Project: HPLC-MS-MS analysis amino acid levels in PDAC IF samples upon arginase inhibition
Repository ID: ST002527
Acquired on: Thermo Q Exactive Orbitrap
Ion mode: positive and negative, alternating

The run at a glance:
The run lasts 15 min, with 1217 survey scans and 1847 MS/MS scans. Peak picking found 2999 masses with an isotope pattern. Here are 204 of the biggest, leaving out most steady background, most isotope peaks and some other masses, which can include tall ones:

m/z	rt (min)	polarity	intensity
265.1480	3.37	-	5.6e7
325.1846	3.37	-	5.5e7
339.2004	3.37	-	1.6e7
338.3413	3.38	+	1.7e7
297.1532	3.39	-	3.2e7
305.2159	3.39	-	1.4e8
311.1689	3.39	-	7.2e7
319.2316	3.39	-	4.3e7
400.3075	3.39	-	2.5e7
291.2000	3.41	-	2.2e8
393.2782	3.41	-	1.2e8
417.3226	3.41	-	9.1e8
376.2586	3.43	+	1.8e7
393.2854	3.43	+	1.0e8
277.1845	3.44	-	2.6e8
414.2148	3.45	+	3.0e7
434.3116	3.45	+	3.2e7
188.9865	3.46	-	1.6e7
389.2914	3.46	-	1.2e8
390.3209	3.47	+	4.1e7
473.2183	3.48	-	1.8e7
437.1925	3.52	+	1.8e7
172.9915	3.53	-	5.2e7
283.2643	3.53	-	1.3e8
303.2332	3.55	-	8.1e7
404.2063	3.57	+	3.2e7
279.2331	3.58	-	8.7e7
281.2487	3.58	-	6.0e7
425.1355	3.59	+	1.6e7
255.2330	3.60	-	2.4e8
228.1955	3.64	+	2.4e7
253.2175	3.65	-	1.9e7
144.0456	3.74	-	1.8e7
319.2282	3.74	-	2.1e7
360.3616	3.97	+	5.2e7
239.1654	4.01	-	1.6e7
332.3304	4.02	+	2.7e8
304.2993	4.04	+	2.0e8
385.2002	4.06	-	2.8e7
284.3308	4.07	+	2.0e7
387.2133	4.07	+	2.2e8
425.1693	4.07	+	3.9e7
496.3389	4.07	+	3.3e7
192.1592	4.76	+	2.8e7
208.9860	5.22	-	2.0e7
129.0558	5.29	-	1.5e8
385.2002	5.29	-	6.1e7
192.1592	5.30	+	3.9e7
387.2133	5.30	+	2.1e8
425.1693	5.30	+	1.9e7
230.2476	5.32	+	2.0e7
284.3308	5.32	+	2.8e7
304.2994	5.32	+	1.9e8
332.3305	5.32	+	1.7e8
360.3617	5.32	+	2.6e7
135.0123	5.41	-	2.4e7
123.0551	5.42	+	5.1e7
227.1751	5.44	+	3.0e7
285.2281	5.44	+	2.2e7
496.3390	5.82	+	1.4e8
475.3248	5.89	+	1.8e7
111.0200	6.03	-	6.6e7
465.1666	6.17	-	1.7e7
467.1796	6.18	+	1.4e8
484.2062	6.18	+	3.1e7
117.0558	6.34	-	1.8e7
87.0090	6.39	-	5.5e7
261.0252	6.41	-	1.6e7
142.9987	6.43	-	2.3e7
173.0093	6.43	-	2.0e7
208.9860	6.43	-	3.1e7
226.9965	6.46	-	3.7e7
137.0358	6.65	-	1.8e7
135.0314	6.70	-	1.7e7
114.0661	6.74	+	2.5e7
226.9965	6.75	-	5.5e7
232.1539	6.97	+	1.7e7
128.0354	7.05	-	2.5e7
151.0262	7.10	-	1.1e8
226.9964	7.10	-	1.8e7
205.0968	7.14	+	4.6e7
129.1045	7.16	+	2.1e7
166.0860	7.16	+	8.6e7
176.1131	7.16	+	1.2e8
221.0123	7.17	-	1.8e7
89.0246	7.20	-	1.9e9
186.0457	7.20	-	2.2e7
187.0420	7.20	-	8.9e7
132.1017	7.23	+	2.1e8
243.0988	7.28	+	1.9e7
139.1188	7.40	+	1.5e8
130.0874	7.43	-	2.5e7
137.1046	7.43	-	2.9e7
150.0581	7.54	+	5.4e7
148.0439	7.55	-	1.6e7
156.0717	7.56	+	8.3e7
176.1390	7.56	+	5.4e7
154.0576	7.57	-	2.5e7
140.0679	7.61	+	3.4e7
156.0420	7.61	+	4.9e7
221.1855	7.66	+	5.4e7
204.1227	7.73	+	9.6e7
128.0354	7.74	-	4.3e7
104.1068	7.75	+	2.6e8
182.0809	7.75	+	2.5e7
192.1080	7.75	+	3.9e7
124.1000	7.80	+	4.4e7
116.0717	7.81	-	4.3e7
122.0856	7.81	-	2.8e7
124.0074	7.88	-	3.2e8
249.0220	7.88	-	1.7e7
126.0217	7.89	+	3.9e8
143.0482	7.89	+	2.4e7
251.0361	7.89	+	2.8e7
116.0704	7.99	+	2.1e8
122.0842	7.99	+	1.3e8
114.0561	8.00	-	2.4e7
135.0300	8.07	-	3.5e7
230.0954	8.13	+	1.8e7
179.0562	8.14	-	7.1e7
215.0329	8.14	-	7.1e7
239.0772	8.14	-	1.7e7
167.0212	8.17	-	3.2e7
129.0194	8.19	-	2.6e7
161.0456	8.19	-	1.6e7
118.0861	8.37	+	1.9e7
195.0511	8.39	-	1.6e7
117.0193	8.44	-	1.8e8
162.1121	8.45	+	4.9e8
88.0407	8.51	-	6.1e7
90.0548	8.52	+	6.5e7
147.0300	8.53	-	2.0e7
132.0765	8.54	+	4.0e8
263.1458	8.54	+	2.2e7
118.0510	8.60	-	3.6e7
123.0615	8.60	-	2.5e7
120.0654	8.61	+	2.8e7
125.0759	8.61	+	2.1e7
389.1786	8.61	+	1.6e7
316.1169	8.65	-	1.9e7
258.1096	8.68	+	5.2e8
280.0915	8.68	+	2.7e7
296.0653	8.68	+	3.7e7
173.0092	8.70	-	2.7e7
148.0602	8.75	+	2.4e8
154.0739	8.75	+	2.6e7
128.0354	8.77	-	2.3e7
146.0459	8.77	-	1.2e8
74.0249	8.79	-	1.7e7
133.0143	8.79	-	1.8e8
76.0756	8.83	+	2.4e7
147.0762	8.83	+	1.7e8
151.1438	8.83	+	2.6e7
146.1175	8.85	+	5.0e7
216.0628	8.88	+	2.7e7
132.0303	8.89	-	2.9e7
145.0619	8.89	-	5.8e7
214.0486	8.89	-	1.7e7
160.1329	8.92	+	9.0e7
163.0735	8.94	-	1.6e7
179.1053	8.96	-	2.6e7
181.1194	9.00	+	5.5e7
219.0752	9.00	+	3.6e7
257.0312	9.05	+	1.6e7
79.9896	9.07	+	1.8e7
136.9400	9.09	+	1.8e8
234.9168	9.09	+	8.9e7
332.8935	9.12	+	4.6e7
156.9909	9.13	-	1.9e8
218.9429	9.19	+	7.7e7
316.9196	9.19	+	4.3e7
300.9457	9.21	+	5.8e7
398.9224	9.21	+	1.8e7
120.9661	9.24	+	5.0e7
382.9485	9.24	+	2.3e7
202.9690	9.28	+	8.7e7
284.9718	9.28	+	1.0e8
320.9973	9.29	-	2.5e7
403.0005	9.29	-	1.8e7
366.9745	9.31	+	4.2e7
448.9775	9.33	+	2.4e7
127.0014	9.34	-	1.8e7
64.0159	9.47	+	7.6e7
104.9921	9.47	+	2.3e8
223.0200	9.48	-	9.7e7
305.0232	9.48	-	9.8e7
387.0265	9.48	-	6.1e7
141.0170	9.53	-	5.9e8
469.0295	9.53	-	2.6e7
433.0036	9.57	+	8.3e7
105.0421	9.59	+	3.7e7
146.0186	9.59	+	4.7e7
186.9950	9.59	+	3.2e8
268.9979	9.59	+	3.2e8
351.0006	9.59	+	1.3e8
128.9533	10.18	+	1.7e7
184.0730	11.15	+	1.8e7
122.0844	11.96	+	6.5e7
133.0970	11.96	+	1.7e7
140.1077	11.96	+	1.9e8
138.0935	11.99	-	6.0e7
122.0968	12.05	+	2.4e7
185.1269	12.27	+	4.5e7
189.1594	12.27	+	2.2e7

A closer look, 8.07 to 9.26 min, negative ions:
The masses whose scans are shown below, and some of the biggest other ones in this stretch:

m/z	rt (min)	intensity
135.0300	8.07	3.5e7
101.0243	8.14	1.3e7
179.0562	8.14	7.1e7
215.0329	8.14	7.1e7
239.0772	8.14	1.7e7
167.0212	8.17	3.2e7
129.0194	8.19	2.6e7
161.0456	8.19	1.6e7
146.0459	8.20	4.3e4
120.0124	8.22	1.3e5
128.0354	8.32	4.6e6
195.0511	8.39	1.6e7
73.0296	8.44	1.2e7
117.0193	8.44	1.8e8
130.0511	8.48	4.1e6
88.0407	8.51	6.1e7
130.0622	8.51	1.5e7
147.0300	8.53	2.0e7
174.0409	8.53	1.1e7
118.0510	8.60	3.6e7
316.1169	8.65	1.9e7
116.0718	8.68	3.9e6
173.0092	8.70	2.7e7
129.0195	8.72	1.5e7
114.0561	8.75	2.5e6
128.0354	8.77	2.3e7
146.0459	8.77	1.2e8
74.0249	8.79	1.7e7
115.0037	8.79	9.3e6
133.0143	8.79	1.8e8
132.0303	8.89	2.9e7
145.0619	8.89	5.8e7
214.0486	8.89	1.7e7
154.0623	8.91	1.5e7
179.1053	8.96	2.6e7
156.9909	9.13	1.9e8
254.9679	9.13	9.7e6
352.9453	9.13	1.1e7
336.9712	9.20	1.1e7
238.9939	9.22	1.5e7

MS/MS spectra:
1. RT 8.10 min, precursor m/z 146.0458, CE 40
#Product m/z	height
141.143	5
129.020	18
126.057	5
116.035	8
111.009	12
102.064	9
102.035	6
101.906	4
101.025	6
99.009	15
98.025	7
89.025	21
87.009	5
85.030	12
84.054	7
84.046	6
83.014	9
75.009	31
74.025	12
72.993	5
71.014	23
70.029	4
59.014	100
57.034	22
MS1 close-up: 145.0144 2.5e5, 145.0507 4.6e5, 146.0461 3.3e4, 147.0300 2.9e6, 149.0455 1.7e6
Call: C5H8NO4-; most likely C5H9NO4 as [M-H]-. No structure assigned. The spectrum may be mixed.
Peak formulas, by exact mass: m/z 57.034 C3H5O- (C2H3NO3 lost); m/z 59.014 C2H3O2- (C3H5NO2 lost); m/z 71.014 C3H3O2- (C2H5NO2 lost); m/z 72.993 C2HO3- (C3H7NO lost); m/z 74.025 C2H4NO2- (C3H4O2 lost); m/z 75.009 C2H3O3- (C3H5NO lost); m/z 83.014 C4H3O2- (CH5NO2 lost); m/z 84.046 C4H6NO- (CH2O3 lost); m/z 85.030 C4H5O2- (CH3NO2 lost); m/z 87.009 C3H3O3- (C2H5NO lost); m/z 89.025 C3H5O3- (C2H3NO lost); m/z 98.025 C4H4NO2- (CH4O2 lost); m/z 99.009 C4H3O3- (CH5NO lost); m/z 101.025 C4H5O3- (CH3NO lost); m/z 111.009 C5H3O3- (H2O + NH3 lost); m/z 116.035 C4H6NO3- (CH2O lost); m/z 129.020 C5H5O4- (NH3 lost)

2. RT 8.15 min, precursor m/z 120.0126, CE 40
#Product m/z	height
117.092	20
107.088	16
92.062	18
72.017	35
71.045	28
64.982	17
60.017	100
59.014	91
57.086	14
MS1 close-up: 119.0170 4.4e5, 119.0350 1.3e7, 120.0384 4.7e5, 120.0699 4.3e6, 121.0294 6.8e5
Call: Tentative composition C3H6NO2S-. The spectrum may be mixed.

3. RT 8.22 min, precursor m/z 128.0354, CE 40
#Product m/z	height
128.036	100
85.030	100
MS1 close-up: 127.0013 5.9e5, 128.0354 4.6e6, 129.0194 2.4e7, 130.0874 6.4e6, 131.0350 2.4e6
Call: Ion formula C5H6NO3-; adduct and structure open.
Peak formulas, by exact mass: m/z 85.030 C4H5O2- (HNCO lost); m/z 128.036 C5H6NO3- (precursor)

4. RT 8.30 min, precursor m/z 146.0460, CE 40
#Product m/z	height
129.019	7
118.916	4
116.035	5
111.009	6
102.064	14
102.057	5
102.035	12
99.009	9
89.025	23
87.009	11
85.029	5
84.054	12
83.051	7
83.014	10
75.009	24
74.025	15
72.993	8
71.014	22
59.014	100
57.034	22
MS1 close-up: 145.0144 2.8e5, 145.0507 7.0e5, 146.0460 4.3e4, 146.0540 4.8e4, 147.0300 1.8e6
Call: Ion formula C5H8NO4-; adduct and structure open.
Peak formulas, by exact mass: m/z 57.034 C3H5O- (C2H3NO3 lost); m/z 59.014 C2H3O2- (C3H5NO2 lost); m/z 71.014 C3H3O2- (C2H5NO2 lost); m/z 72.993 C2HO3- (C3H7NO lost); m/z 74.025 C2H4NO2- (C3H4O2 lost); m/z 75.009 C2H3O3- (C3H5NO lost); m/z 83.014 C4H3O2- (CH5NO2 lost); m/z 85.029 C4H5O2- (CH3NO2 lost); m/z 87.009 C3H3O3- (C2H5NO lost); m/z 89.025 C3H5O3- (C2H3NO lost); m/z 99.009 C4H3O3- (CH5NO lost); m/z 102.057 C4H8NO2- (CO2 lost); m/z 111.009 C5H3O3- (H2O + NH3 lost); m/z 116.035 C4H6NO3- (CH2O lost); m/z 129.019 C5H5O4- (NH3 lost)

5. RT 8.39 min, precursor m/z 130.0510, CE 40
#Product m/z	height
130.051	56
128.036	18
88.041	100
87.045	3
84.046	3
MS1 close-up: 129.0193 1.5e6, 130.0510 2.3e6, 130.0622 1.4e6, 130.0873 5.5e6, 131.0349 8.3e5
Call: Ion formula C5H8NO3-; adduct and structure open. Class: Carboxylic acids and derivatives.
Peak formulas, by exact mass: m/z 88.041 C3H6NO2- (C2H2O lost); m/z 130.051 C5H8NO3- (precursor)

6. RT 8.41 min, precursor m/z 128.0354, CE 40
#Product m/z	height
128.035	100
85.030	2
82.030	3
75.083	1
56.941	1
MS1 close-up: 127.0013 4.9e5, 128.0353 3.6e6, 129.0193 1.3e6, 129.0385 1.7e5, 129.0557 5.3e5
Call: Ion formula C5H6NO3-; adduct and structure open.
Peak formulas, by exact mass: m/z 82.030 C4H4NO- (CH2O2 lost); m/z 85.030 C4H5O2- (HNCO lost); m/z 128.035 C5H6NO3- (precursor)

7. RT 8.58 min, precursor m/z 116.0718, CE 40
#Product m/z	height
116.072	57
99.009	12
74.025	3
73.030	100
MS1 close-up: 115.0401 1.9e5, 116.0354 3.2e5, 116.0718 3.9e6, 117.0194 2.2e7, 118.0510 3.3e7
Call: Ion formula C5H10NO2-; adduct and structure open. Class: Carboxylic acids and derivatives.
Peak formulas, by exact mass: m/z 73.030 C3H5O2- (C2H5N lost); m/z 116.072 C5H10NO2- (precursor)

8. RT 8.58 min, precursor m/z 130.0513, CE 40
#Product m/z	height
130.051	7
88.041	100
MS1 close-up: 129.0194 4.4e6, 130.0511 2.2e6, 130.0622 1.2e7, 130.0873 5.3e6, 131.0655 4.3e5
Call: Ion formula C5H8NO3-; adduct and structure open. Class: Carboxylic acids and derivatives.
Peak formulas, by exact mass: m/z 88.041 C3H6NO2- (C2H2O lost); m/z 130.051 C5H8NO3- (precursor)

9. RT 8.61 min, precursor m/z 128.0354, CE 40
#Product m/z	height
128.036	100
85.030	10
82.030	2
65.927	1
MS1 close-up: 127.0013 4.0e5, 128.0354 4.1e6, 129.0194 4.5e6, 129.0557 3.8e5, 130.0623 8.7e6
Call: Ion formula C5H6NO3-; adduct and structure open.
Peak formulas, by exact mass: m/z 82.030 C4H4NO- (CH2O2 lost); m/z 85.030 C4H5O2- (HNCO lost); m/z 128.036 C5H6NO3- (precursor)

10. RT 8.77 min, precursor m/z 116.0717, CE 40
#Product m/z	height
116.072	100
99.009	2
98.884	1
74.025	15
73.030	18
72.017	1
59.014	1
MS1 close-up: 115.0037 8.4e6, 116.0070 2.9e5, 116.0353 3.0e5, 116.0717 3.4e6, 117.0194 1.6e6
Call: Ion formula C5H10NO2-; adduct and structure open. Class: Carboxylic acids and derivatives.
Peak formulas, by exact mass: m/z 59.014 C2H3O2- (C3H7N lost); m/z 73.030 C3H5O2- (C2H5N lost); m/z 74.025 C2H4NO2- (C3H6 lost); m/z 116.072 C5H10NO2- (precursor)

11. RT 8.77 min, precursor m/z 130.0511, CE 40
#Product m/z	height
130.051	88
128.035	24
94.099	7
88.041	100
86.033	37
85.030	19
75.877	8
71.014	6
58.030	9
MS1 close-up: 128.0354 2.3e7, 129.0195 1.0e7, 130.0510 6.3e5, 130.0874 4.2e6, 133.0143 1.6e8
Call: Ion formula C5H8NO3-; adduct and structure open. Class: Carboxylic acids and derivatives.
Peak formulas, by exact mass: m/z 58.030 C2H4NO- (C3H4O2 lost); m/z 71.014 C3H3O2- (C2H5NO lost); m/z 85.030 C4H5O2- (CH3NO lost); m/z 88.041 C3H6NO2- (C2H2O lost); m/z 130.051 C5H8NO3- (precursor)

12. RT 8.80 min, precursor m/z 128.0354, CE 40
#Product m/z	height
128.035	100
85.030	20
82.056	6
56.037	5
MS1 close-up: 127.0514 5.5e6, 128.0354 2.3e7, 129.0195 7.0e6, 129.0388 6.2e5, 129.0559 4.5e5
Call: Tentative composition C5H6NO3-.
Peak formulas, by exact mass: m/z 85.030 C4H5O2- (HNCO lost); m/z 128.035 C5H6NO3- (precursor)

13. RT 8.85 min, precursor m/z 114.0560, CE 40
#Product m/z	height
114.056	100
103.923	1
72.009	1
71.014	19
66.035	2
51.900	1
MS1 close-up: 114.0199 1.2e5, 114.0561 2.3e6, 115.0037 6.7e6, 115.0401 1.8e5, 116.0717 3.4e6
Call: C5H8NO2-; most likely C5H9NO2 as [M-H]-. No structure assigned.
Peak formulas, by exact mass: m/z 66.035 C4H4N- (CH4O2 lost); m/z 71.014 C3H3O2- (C2H5N lost); m/z 72.009 C2H2NO2- (C3H6 lost); m/z 114.056 C5H8NO2- (precursor)

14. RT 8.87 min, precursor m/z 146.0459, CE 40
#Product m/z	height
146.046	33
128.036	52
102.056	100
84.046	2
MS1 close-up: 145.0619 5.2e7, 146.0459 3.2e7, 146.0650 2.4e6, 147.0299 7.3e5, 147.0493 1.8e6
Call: glutamic acid, NC(CCC(=O)O)C(=O)O; C5H9NO4, [M-H]-. No standard was run. Class: Carboxylic acids and derivatives.
Possible structures for C5H9NO4 [M-H]- (probability): glutamic acid, NC(CCC(=O)O)C(=O)O, p=96%; something else, p=4%
Peak formulas, by exact mass: m/z 102.056 C4H8NO2- (CO2 lost); m/z 128.036 C5H6NO3- (H2O lost); m/z 146.046 C5H8NO4- (precursor)

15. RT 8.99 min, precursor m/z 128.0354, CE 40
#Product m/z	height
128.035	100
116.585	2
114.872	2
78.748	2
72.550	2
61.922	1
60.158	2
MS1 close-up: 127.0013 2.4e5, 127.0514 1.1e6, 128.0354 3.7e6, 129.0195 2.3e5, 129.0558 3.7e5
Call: Elutes with scan 14, whose fragments include this mass, so it may be a piece broken off in the ion source. Without that clue: Tentative composition C5H6NO3-. A better scan would help confirm this.

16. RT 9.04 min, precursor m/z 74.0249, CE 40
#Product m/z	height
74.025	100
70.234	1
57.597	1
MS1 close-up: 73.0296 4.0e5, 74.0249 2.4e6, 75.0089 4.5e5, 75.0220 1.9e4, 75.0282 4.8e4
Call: Ion formula C2H4NO2-; adduct and structure open. May be an in-source fragment.

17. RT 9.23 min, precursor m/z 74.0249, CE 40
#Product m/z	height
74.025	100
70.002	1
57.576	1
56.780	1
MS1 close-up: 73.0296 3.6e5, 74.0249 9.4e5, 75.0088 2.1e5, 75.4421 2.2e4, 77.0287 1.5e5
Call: Ion formula C2H4NO2-; adduct and structure open. May be an in-source fragment.

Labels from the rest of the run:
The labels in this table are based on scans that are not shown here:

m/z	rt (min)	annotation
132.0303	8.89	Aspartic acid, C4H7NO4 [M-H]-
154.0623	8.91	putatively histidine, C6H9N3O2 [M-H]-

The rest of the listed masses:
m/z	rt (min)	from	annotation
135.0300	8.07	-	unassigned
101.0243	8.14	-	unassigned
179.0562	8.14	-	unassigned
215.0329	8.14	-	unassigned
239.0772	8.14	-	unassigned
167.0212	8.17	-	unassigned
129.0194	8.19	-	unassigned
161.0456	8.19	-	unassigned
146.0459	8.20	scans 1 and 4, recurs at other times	probably C5H9NO4 [M-H]- (the spectrum may be mixed) (perhaps background, or a peak's tail)
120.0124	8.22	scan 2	tentatively C3H6NO2S- (the spectrum may be mixed)
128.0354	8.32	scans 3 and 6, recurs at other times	C5H6NO3- (perhaps background, or a peak's tail)
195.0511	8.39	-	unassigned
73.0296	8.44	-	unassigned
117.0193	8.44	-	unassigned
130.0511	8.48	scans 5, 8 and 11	C5H8NO3-
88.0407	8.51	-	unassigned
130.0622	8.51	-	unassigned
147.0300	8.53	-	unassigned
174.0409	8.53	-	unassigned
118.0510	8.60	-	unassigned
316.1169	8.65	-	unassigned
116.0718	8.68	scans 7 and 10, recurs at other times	C5H10NO2- (perhaps background, or a peak's tail)
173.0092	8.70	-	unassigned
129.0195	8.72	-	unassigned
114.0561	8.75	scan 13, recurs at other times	probably C5H9NO2 [M-H]- (perhaps background, or a peak's tail)
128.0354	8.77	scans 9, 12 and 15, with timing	C5H6NO3-, probably an in-source fragment of the molecule that gives 146.0459 (glutamic acid)
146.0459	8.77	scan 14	glutamic acid, C5H9NO4 [M-H]-
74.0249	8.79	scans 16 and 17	probably C2H4NO2-
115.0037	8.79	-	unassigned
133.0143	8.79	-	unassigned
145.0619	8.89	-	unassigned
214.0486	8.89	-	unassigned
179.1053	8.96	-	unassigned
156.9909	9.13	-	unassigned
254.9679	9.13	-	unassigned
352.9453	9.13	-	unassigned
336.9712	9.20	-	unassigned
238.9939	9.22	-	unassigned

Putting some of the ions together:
- At 8.77 min, 2 masses probably come from one molecule, glutamic acid (C5H9NO4): 146.0459 [M-H]- and 128.0354 fragment.